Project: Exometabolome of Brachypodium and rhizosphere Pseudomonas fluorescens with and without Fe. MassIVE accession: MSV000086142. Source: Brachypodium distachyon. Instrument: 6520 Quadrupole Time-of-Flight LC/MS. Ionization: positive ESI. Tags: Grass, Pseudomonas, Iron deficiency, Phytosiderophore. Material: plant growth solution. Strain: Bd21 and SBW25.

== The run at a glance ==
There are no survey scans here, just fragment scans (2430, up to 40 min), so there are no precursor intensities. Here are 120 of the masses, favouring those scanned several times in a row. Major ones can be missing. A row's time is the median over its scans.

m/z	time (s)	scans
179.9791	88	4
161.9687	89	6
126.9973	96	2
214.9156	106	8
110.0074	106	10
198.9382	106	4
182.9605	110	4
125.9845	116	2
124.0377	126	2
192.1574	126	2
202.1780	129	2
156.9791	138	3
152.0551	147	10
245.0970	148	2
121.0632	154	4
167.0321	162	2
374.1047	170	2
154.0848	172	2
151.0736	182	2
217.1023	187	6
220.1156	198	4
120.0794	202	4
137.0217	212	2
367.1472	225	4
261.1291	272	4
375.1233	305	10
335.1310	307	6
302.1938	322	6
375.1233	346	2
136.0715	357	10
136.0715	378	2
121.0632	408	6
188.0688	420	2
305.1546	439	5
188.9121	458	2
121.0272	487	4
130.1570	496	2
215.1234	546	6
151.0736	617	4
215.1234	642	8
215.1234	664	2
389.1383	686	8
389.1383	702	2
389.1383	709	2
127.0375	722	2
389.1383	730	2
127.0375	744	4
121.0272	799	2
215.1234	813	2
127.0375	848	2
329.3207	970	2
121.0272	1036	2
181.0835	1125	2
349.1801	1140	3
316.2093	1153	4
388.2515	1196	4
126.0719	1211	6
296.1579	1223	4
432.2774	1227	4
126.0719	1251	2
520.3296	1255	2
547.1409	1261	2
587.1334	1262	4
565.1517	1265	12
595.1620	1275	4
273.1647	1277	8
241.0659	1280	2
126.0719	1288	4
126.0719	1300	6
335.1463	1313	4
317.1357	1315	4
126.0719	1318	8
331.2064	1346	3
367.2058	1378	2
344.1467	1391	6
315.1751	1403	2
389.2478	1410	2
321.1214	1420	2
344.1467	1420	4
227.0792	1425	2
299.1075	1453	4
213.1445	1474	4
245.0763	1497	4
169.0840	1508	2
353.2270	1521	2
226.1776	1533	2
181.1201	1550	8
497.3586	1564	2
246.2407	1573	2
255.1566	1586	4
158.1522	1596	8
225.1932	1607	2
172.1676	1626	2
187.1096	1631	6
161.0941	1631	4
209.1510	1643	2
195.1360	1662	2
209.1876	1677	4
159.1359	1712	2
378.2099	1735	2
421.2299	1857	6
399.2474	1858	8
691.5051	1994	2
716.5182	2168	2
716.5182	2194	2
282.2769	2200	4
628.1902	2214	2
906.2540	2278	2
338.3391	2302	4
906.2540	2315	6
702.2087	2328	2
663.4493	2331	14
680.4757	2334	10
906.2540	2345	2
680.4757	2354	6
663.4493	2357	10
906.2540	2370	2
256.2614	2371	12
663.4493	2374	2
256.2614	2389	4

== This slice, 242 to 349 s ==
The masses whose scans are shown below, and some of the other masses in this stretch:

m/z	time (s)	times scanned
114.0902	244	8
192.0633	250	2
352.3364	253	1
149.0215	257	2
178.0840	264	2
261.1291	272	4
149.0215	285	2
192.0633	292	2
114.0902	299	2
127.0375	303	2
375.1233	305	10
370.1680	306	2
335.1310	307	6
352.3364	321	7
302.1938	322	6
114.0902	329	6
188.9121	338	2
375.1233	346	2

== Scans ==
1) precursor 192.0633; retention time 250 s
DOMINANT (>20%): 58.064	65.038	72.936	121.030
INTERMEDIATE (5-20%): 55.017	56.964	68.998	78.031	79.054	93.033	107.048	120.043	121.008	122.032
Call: Tentative composition C10H10NO3+.
Peak assignments: 55.017 = C3H3O+; 65.038 = C5H5+; 79.054 = C6H7+; 93.033 = C6H5O+ (C4H5NO2 lost); 107.048 = C7H7O+ (C3H3NO2 lost); 120.043 = C7H6NO+ (C3H4O2 lost)

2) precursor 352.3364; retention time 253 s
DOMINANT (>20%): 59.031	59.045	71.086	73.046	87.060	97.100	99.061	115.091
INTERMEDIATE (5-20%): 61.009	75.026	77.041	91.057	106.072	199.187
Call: Fragments with one fitting formula: 97.100 C7H13+, 71.086 C5H11+.

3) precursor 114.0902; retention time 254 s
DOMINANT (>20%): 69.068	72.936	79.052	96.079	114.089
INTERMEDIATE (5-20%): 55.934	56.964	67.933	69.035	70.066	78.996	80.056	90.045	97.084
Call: Ion formula C6H12NO+; adduct and structure open. Some main peaks are unassigned, so the spectrum may be mixed.

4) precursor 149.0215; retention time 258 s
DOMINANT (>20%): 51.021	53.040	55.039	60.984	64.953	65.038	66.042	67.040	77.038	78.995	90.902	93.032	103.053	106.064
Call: Tentative composition C8H5O3+. Some main peaks are unassigned, so the spectrum may be mixed.

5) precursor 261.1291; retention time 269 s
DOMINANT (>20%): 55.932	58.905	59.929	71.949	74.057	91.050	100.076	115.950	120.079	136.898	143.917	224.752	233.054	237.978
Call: Unassigned.

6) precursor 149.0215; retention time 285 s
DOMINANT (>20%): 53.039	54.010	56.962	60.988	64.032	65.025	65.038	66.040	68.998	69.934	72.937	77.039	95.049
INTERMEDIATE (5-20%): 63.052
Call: Ion formula C8H5O3+; adduct and structure open. A better scan would help confirm this.

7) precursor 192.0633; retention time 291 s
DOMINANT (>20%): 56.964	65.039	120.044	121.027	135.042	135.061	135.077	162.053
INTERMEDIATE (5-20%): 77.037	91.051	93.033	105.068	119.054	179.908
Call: Ion C10H10NO3+, likely [M+H]+ of C10H9NO3; structure open.
Peak assignments: 65.039 = C5H5+; 77.037 = C6H5+; 93.033 = C6H5O+ (C4H5NO2 lost); 105.068 = C8H9+ (C2HNO3 lost); 120.044 = C7H6NO+ (C3H4O2 lost); 121.027 = C7H5O2+ (C3H5NO lost); 135.042 = C8H7O2+ (C2H3NO lost); 162.053 = C9H8NO2+ (CH2O lost)

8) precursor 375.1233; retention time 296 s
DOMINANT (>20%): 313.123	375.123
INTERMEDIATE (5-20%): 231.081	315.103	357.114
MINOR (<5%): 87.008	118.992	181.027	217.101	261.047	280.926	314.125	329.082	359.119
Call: Ion C14H24NaO10+, likely [M+Na]+ of C14H24O10; structure open.
Peak assignments: 87.008 = C3H3O3+; 231.081 = C8H16NaO6+; 313.123 = C13H22NaO7+ (CH2O3 lost); 315.103 = C12H20NaO8+ (C2H4O2 lost); 329.082 = C12H18NaO9+ (C2H6O lost); 357.114 = C14H22NaO9+ (H2O lost); 375.123 = C14H24NaO10+ precursor
Ranked candidates for C14H24O10 [M+Na]+: 0.11 CCOC1OC(COC(=O)CC(C)(O)CC(=O)O)C(O)C(O)C1O; 0.03 CCOC1OC(CO)C(OC(=O)CC(C)(O)CC(=O)O)C(O)C1O; 0.86 none of these

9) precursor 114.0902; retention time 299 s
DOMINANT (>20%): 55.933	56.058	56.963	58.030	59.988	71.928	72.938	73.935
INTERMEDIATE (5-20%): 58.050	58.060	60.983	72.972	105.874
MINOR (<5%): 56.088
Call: Ion formula C6H12NO+; adduct and structure open. A better scan would help confirm this. Some main peaks are unassigned, so the spectrum may be mixed.

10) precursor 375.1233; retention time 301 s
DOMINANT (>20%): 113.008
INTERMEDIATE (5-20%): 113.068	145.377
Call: Tentative composition C14H24NaO10+. A better scan would help confirm this.
Ranked candidates for C14H24O10 [M+Na]+: 0.10 CCOC1OC(COC(=O)CC(C)(O)CC(=O)O)C(O)C(O)C1O; 0.03 CCOC1OC(CO)C(OC(=O)CC(C)(O)CC(=O)O)C(O)C1O; 0.87 none of these

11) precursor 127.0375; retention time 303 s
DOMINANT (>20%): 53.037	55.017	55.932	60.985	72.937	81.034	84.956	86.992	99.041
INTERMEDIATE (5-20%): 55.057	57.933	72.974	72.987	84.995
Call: Tentative composition C6H7O3+. Some main peaks are unassigned, so the spectrum may be mixed.

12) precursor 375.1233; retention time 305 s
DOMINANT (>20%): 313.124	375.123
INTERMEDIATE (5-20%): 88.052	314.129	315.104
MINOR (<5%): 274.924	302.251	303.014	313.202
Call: Tentative composition C14H24NaO10+.
Peak assignments: 313.124 = C13H22NaO7+ (CH2O3 lost); 375.123 = C14H24NaO10+ precursor
Ranked candidates for C14H24O10 [M+Na]+: 0.15 CCOC1OC(COC(=O)CC(C)(O)CC(=O)O)C(O)C(O)C1O; 0.85 none of these

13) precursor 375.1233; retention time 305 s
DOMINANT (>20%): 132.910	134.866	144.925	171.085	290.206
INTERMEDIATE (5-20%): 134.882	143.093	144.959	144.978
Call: Tentative composition C14H24NaO10+. A better scan would help confirm this. Some main peaks are unassigned, so the spectrum may be mixed.

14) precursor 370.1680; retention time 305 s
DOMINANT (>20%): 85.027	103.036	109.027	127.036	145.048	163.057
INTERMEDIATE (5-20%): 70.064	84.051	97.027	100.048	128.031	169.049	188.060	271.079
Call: Comes out with scan 8, and together they fit one molecule, C14H24O10, as [M+Na]+ there and [M+NH4]+ here. So this ion is probably C14H28NO10+.
Peak assignments: 70.064 = C4H8N+; 85.027 = C4H5O2+; 97.027 = C5H5O2+; 109.027 = C6H5O2+; 145.048 = C6H9O4+; 169.049 = C8H9O4+; 271.079 = C12H15O7+

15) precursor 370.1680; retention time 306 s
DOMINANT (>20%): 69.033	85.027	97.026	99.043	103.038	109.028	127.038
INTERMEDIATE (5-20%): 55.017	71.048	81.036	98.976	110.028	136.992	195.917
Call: Appears at about the same time as scan 8, and the two masses fit one molecule, C14H24O10, as [M+Na]+ there and [M+NH4]+ here. So this ion is probably C14H28NO10+.
Peak assignments: 55.017 = C3H3O+; 69.033 = C4H5O+; 71.048 = C4H7O+; 85.027 = C4H5O2+; 99.043 = C5H7O2+; 103.038 = C4H7O3+; 109.028 = C6H5O2+; 127.038 = C6H7O3+

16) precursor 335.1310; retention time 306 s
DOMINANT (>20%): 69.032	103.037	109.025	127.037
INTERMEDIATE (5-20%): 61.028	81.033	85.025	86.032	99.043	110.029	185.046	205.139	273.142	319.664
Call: Tentative composition C14H23O9+. Some main peaks are unassigned, so the spectrum may be mixed.

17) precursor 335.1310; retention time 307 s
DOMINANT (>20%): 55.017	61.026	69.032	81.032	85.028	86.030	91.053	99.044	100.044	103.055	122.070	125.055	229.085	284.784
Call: Tentative composition C14H23O9+.
Peak assignments: 55.017 = C3H3O+; 81.032 = C5H5O+; 85.028 = C4H5O2+; 91.053 = C7H7+; 99.044 = C5H7O2+

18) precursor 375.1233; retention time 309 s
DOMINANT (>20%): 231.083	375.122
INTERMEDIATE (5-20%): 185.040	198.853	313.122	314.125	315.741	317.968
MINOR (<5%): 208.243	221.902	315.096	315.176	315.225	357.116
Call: Tentative composition C14H24NaO10+.

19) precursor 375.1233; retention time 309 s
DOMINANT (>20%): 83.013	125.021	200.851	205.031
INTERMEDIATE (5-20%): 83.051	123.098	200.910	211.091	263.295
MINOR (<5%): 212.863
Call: Tentative composition C14H24NaO10+. A better scan would help confirm this.
Peak assignments: 83.013 = C4H3O2+; 125.021 = C6H5O3+; 211.091 = C9H16NaO4+
Ranked candidates for C14H24O10 [M+Na]+: 0.09 CCOC1OC(COC(=O)CC(C)(O)CC(=O)O)C(O)C(O)C1O; 0.03 2-O-acetyl-abequopyranosyl-(1->3)-mannopyranose, CC(=O)OC1CC(O)C(C)OC1OC1C(O)C(O)OC(CO)C1O; 0.03 CCOC1OC(CO)C(OC(=O)CC(C)(O)CC(=O)O)C(O)C1O; 0.85 none of these

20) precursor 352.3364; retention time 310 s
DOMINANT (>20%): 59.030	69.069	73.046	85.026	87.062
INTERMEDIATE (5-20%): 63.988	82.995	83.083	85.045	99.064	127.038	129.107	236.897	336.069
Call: Fragments with one fitting formula: 69.069 C5H9+.

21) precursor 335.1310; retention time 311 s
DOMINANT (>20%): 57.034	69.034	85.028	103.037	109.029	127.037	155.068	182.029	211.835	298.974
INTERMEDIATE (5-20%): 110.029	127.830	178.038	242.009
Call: Tentative composition C14H23O9+. A better scan would help confirm this. Some main peaks are unassigned, so the spectrum may be mixed.

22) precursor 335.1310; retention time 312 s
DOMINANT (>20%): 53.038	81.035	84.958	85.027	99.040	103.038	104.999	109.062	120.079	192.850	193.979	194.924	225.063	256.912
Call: Fragments with one fitting formula: 120.079 C8H10N+, 103.038 C4H7O3+, 85.027 C4H5O2+, 53.038 C4H5+.

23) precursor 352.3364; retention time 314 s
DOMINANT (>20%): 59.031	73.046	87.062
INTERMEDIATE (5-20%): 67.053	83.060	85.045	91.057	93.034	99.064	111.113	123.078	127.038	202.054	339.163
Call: Fragments with one fitting formula: 83.060 C4H7N2+, 67.053 C5H7+.

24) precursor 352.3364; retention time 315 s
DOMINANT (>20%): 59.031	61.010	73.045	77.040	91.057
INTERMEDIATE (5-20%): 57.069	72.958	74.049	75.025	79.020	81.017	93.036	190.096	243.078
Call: Fragments with one fitting formula: 57.069 C4H9+.

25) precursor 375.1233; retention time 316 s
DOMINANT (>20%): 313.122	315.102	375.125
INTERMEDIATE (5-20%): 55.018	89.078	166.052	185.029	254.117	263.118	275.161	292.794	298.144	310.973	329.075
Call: Tentative composition C14H24NaO10+.

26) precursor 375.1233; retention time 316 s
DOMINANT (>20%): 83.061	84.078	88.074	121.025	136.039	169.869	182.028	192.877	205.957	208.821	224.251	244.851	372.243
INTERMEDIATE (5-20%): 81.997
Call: Tentative composition C14H24NaO10+. A better scan would help confirm this. Some main peaks are unassigned, so the spectrum may be mixed.

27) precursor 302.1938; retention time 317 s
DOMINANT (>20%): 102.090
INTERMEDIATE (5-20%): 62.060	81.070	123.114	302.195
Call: Ion C15H28NO5+, likely [M+H]+ of C15H27NO5; structure open. A better scan would help confirm this.
Peak assignments: 62.060 = C2H8NO+; 81.070 = C6H9+; 102.090 = C5H12NO+; 302.195 = C15H28NO5+ precursor
Ranked candidates for C15H27NO5 [M+H]+: 0.16 CC1(C)CC(OC(=O)CCC(=O)O)CC(C)(C)N1CCO; 0.84 none of these

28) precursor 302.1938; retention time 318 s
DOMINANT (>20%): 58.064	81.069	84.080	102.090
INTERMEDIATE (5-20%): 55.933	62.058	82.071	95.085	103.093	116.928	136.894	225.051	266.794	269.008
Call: Ion C15H28NO5+, likely [M+H]+ of C15H27NO5; structure open.
Peak assignments: 58.064 = C3H8N+; 81.069 = C6H9+; 84.080 = C5H10N+; 95.085 = C7H11+; 102.090 = C5H12NO+
Ranked candidates for C15H27NO5 [M+H]+: 0.14 CC1(C)CC(OC(=O)CCC(=O)O)CC(C)(C)N1CCO; 0.86 none of these

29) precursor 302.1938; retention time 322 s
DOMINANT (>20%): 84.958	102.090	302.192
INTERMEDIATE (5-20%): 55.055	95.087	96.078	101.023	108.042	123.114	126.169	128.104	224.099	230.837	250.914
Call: Tentative composition C15H28NO5+.
Peak assignments: 101.023 = C4H5O3+; 102.090 = C5H12NO+; 302.192 = C15H28NO5+ precursor
Ranked candidates for C15H27NO5 [M+H]+: 0.17 CC1(C)CC(OC(=O)CCC(=O)O)CC(C)(C)N1CCO; 0.11 CCON1C(C)(C)CC(OC(=O)CCC(=O)O)CC1(C)C; 0.04 COCCN1C(C)CC(OC(=O)CCC(=O)O)CC1(C)C; 0.68 none of these

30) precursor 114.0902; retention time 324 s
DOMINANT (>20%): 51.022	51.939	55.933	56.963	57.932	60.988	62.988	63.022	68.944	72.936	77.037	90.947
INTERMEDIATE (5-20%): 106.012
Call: Tentative composition C6H12NO+. Some main peaks are unassigned, so the spectrum may be mixed.

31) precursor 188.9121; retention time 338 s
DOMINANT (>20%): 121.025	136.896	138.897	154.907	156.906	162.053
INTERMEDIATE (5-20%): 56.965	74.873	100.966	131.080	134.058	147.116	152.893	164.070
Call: Likely inorganic or metal-containing ion.

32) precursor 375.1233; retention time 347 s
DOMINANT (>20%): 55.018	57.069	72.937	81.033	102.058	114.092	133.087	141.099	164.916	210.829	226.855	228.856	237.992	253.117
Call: Fragments with one fitting formula: 81.033 C5H5O+, 57.069 C4H9+, 55.018 C3H3O+.

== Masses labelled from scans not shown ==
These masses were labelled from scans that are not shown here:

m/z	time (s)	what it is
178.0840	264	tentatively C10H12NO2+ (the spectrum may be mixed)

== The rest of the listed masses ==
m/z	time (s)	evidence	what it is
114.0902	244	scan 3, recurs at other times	probably C6H12NO+ (the spectrum may be mixed) (perhaps background, or a peak's tail)
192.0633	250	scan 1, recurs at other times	tentatively C10H10NO3+ (perhaps background, or a peak's tail)
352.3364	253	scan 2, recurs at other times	unassigned (perhaps background, or a peak's tail)
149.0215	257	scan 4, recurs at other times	tentatively C8H5O3+ (the spectrum may be mixed) (perhaps background, or a peak's tail)
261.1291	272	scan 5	unassigned
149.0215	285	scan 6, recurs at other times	probably C8H5O3+ (perhaps background, or a peak's tail)
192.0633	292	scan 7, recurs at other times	probably C10H9NO3 [M+H]+ (perhaps background, or a peak's tail)
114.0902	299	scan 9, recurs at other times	probably C6H12NO+ (the spectrum may be mixed) (perhaps background, or a peak's tail)
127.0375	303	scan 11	tentatively C6H7O3+ (the spectrum may be mixed)
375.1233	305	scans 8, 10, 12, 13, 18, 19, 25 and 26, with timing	probably [M+Na]+ of the molecule that gives 370.1680 (C14H24O10)
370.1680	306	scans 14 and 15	probably C14H24O10 [M+NH4]+
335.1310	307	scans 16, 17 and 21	tentatively C14H23O9+ (the spectrum may be mixed)
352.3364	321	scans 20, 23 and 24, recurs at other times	unassigned (perhaps background, or a peak's tail)
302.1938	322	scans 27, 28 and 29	probably C15H27NO5 [M+H]+
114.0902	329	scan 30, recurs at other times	tentatively C6H12NO+ (the spectrum may be mixed) (perhaps background, or a peak's tail)
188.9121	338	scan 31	probably an inorganic or metal-containing ion
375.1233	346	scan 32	unassigned

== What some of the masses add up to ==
- At 306 s, 2 masses probably come from one molecule, C14H24O10: 370.1680 [M+NH4]+ and 375.1233 [M+Na]+.